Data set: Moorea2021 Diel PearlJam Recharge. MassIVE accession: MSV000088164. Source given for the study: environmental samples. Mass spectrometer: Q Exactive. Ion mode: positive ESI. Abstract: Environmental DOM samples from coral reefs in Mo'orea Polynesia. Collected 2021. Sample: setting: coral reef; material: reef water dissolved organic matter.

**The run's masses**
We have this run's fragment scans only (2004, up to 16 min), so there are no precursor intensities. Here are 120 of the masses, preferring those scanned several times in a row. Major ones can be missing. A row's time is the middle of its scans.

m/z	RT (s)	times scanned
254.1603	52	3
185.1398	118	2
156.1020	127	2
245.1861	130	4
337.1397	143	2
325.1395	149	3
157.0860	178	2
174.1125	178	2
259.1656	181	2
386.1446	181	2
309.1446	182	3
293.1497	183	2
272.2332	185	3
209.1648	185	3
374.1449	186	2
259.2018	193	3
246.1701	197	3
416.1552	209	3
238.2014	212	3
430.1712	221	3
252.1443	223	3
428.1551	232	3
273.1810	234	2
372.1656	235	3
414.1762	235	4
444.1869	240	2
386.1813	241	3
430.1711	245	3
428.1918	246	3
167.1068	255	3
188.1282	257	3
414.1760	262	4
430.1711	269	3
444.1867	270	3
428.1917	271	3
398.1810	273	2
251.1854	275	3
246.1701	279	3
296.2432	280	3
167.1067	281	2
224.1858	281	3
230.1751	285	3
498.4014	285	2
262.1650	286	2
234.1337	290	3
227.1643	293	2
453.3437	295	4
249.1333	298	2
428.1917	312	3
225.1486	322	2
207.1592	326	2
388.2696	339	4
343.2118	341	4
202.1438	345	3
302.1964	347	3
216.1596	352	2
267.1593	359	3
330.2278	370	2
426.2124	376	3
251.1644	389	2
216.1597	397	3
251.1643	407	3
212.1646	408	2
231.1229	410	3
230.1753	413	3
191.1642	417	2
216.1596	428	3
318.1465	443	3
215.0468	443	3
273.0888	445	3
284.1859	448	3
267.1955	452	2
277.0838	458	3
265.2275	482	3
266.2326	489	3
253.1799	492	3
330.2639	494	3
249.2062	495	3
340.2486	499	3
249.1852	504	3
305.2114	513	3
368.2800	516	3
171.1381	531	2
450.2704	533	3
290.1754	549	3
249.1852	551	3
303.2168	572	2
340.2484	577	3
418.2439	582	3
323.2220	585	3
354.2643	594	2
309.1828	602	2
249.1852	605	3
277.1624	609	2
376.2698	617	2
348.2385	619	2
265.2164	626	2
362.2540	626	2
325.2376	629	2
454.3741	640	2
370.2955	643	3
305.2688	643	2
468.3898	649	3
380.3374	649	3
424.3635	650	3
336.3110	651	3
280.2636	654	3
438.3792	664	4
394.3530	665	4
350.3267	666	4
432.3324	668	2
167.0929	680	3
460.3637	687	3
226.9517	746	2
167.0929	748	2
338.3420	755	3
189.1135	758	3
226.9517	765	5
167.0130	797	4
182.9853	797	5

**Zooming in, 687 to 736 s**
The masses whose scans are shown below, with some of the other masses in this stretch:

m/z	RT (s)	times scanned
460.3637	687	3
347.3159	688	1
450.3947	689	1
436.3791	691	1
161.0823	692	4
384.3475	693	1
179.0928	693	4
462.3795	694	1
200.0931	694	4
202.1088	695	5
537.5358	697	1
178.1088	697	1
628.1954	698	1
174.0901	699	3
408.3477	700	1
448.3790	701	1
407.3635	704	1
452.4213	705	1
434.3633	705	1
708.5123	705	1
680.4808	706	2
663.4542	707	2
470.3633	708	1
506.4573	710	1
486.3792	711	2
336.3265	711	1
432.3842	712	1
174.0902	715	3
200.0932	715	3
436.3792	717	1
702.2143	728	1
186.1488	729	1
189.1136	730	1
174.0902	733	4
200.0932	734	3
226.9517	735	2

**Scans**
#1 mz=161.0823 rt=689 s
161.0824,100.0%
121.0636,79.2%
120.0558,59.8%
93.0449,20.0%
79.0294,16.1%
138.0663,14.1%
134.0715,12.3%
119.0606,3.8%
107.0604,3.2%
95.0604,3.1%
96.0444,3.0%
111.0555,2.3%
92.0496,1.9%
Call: The ion is C8H9N4+. (p = 1.00)

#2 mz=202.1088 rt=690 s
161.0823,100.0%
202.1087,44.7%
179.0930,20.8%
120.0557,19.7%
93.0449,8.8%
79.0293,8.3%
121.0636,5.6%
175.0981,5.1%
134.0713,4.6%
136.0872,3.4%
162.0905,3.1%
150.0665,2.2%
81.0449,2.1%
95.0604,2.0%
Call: Fragment formulas: 161.0823 C8H9N4+, 120.0557 C6H6N3+, 93.0449 C5H5N2+, 79.0293 C4H3N2+. The ion is C10H12N5+. (p = 0.99)

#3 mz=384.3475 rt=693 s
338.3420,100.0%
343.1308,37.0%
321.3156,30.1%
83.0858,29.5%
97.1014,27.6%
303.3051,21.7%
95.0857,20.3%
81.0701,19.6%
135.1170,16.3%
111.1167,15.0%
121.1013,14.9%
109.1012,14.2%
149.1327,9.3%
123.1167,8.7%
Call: C23H46NO3+; most likely C23H45NO3 as [M+H]+. No structure assigned. (p = 0.95)

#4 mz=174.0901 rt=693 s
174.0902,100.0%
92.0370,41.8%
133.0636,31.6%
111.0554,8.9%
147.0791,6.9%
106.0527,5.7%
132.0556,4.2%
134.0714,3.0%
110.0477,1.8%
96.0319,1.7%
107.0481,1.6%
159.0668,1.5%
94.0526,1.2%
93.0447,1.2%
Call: Losses from the precursor: HCN to 147.0791. Low-mass fragments fit 134.0714 C7H8N3+, 132.0556 C7H6N3+.

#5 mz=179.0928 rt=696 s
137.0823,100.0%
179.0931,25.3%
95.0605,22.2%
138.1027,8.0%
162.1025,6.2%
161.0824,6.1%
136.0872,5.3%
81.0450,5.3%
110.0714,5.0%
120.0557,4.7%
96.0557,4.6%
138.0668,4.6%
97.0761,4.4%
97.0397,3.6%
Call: Assigned product ions: 161.0824 C8H9N4+, 137.0823 C6H9N4+, 136.0872 C7H10N3+, 110.0714 C5H8N3+, 95.0605 C5H7N2+, 81.0450 C4H5N2+. The ion is C8H11N4O+. (p = 0.96)

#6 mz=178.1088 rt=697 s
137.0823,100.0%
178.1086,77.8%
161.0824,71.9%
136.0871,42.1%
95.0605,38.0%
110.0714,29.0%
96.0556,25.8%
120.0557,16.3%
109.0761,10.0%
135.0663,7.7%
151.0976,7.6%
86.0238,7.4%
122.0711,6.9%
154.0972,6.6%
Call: The ion is C8H12N5+. (p = 1.00)

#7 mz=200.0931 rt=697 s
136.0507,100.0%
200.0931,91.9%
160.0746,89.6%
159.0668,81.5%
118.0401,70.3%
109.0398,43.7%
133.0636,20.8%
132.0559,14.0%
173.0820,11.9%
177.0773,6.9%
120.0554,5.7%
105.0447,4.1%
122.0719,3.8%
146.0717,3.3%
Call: Losses from the precursor: HCN to 173.0820. Fragments: 173.0820 C9H9N4+, 159.0668 C8H7N4+, 132.0559 C7H6N3+, 118.0401 C6H4N3+. The ion is C10H10N5+. (p = 0.93)

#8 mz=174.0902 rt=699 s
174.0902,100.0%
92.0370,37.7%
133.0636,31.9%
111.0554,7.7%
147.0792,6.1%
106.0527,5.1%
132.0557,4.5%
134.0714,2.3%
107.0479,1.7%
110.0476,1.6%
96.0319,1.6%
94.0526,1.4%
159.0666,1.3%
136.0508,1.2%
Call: Losses from the precursor: HCN to 147.0792. Low-mass fragments fit 134.0714 C7H8N3+, 132.0557 C7H6N3+.

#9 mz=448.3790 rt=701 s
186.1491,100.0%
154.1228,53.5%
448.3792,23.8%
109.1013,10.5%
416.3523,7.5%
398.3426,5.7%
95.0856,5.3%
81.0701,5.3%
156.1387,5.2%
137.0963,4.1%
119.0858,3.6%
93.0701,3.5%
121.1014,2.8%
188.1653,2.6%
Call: Ion formula probably C28H50NO3+. (p = 0.87)

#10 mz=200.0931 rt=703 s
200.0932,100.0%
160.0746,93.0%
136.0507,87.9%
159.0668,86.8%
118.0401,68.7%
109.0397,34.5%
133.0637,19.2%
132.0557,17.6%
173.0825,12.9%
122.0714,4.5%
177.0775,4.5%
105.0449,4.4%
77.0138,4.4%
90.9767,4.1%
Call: Peaks explained: 159.0668 C8H7N4+, 132.0557 C7H6N3+, 118.0401 C6H4N3+. The ion is C10H10N5+. (p = 0.93)

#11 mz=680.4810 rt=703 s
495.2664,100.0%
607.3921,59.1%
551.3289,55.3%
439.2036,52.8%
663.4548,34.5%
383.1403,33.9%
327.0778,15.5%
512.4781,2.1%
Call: Losses from the precursor: NH3 to 663.4548. [M+NH4]+ of C42H63O4P, probably Tris(2,4-di-tert-butylphenyl)phosphate, CC(C)(C)c1ccc(OP(=O)(Oc2ccc(C(C)(C)C)cc2C(C)(C)C)Oc2ccc(C(C)(C)C)cc2C(C)(C)C)c(C(C)(C)C)c1. (p = 0.84). Likely class: Organic phosphoric acids and derivatives.
Chance of each structure for C42H63O4P [M+NH4]+:
0.84 Tris(2,4-di-tert-butylphenyl)phosphate, CC(C)(C)c1ccc(OP(=O)(Oc2ccc(C(C)(C)C)cc2C(C)(C)C)Oc2ccc(C(C)(C)C)cc2C(C)(C)C)c(C(C)(C)C)c1
0.16 none of these

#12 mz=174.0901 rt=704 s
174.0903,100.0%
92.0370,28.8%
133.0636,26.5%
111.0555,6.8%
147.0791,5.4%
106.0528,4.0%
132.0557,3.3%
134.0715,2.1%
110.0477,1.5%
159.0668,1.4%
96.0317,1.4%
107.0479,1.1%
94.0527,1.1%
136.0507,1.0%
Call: Losses from the precursor: HCN to 147.0791. Low-mass fragments fit 134.0715 C7H8N3+, 132.0557 C7H6N3+.

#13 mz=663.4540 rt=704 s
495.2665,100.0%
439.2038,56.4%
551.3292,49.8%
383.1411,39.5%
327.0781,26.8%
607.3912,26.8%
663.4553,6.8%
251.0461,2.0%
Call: Comes out with scan 11, and together they fit one molecule, C42H63O4P, as [M+NH4]+ there and [M+H]+ here. Losses from the precursor: C4H8 to 607.3912. [M+H]+ of C42H63O4P, probably Tris(2,4-di-tert-butylphenyl)phosphate, CC(C)(C)c1ccc(OP(=O)(Oc2ccc(C(C)(C)C)cc2C(C)(C)C)Oc2ccc(C(C)(C)C)cc2C(C)(C)C)c(C(C)(C)C)c1. (p = 0.77). Likely class: Organic phosphoric acids and derivatives.
Chance of each structure for C42H63O4P [M+H]+:
0.77 Tris(2,4-di-tert-butylphenyl)phosphate, CC(C)(C)c1ccc(OP(=O)(Oc2ccc(C(C)(C)C)cc2C(C)(C)C)Oc2ccc(C(C)(C)C)cc2C(C)(C)C)c(C(C)(C)C)c1
0.04 tris(3,5-ditert-butylphenyl) phosphate, CC(C)(C)c1cc(OP(=O)(Oc2cc(C(C)(C)C)cc(C(C)(C)C)c2)Oc2cc(C(C)(C)C)cc(C(C)(C)C)c2)cc(C(C)(C)C)c1
0.19 none of these

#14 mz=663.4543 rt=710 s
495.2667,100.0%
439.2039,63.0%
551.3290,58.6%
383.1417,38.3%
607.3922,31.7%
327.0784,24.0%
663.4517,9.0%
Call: Elutes with scan 11, and the two masses fit one molecule, C42H63O4P, as [M+NH4]+ there and [M+H]+ here. C42H63O4P, seen as [M+H]+. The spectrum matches Tris(2,4-di-tert-butylphenyl)phosphate, C(C)(C)(C)c1ccc(OP(=O)(Oc2ccc(C(C)(C)C)cc2C(C)(C)C)Oc2ccc(C(C)(C)C)cc2C(C)(C)C)c(C(C)(C)C)c1 (MSI level 2).

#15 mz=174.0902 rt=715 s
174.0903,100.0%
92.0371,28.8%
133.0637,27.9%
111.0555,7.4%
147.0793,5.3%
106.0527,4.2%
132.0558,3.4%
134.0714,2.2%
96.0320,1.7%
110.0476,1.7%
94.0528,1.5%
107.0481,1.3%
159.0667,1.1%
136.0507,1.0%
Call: Losses from the precursor: HCN to 147.0793. Low-mass fragments fit 134.0714 C7H8N3+, 132.0558 C7H6N3+.

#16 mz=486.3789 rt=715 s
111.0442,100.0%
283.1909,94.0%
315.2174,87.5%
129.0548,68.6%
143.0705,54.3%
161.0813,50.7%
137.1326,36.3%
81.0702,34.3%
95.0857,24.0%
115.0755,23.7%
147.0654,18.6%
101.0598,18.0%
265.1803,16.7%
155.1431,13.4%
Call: Assigned ions: 315.2174 C17H31O5+, 283.1909 C16H27O4+, 111.0442 C6H7O2+. C27H52NO6+; most likely C27H48O6 as [M+NH4]+. No structure assigned. (p = 0.72)

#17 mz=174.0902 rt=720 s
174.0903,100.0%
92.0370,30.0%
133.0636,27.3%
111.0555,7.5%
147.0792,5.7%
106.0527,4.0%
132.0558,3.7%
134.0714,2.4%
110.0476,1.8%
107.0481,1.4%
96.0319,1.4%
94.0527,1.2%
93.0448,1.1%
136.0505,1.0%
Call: Losses from the precursor: HCN to 147.0792. Low-mass fragments fit 134.0714 C7H8N3+, 132.0558 C7H6N3+.

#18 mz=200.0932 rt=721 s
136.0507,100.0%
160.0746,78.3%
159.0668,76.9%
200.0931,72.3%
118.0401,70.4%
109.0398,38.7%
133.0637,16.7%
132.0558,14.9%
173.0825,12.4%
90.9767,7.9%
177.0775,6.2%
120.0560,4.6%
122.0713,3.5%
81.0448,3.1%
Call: Losses from the precursor: HCN to 173.0825. The ion is C10H10N5+. (p = 0.93)

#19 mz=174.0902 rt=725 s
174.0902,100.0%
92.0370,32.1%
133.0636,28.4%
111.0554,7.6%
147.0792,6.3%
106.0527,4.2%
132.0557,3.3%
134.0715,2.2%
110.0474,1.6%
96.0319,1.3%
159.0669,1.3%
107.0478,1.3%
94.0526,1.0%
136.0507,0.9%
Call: Losses from the precursor: HCN to 147.0792. Low-mass fragments fit 134.0715 C7H8N3+, 132.0557 C7H6N3+.

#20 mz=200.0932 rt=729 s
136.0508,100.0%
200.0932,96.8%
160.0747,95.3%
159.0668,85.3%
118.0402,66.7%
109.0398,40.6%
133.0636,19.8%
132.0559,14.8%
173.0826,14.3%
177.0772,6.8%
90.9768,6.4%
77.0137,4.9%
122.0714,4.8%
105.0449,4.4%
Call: Losses from the precursor: HCN to 173.0826. Fragment formulas: 173.0826 C9H9N4+, 159.0668 C8H7N4+, 132.0559 C7H6N3+, 118.0402 C6H4N3+. The ion is C10H10N5+. (p = 0.93)

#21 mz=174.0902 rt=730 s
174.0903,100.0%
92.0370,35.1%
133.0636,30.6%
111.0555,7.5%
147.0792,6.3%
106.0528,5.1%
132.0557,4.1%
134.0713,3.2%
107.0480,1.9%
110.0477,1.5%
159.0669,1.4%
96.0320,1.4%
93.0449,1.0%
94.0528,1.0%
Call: Losses from the precursor: HCN to 147.0792. Low-mass fragments fit 134.0713 C7H8N3+, 132.0557 C7H6N3+.

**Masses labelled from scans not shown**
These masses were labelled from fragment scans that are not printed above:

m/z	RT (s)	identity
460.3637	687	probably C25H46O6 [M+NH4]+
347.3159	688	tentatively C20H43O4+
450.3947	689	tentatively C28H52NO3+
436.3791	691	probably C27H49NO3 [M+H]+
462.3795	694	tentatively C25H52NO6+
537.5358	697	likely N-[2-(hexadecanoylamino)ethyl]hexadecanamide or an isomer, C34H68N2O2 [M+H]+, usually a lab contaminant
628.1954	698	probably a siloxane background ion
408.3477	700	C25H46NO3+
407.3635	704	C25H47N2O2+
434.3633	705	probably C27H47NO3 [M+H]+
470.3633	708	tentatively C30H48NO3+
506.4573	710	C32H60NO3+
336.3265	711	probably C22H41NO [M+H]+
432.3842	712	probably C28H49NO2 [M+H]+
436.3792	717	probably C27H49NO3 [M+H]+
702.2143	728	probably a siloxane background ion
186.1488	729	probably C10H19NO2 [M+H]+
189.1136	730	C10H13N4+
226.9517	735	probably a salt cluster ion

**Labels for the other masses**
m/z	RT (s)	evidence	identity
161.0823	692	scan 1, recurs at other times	C8H9N4+ (perhaps background, or a peak's tail)
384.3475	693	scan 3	probably C23H45NO3 [M+H]+
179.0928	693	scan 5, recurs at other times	C8H11N4O+ (perhaps background, or a peak's tail)
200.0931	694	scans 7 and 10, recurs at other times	C10H10N5+ (perhaps background, or a peak's tail)
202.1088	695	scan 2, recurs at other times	C10H12N5+ (perhaps background, or a peak's tail)
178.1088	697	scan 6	C8H12N5+
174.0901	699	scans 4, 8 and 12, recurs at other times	unknown (perhaps background, or a peak's tail)
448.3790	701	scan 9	tentatively C28H50NO3+
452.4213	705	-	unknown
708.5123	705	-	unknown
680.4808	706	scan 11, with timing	probably [M+NH4]+ of the molecule that gives 663.4542 (likely Tris(2,4-di-tert-butylphenyl)phosphate), usually a lab contaminant
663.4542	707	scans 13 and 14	likely Tris(2,4-di-tert-butylphenyl)phosphate, C42H63O4P [M+H]+, usually a lab contaminant
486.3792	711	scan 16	probably C27H48O6 [M+NH4]+
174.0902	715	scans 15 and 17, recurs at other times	unknown (perhaps background, or a peak's tail)
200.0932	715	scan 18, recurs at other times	C10H10N5+ (perhaps background, or a peak's tail)
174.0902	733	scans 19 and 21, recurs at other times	unknown (perhaps background, or a peak's tail)
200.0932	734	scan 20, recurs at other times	C10H10N5+ (perhaps background, or a peak's tail)

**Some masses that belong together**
- At 707 s, 2 masses probably come from one molecule, likely Tris(2,4-di-tert-butylphenyl)phosphate (C42H63O4P), usually a lab contaminant: 663.4542 [M+H]+ and 680.4808 [M+NH4]+.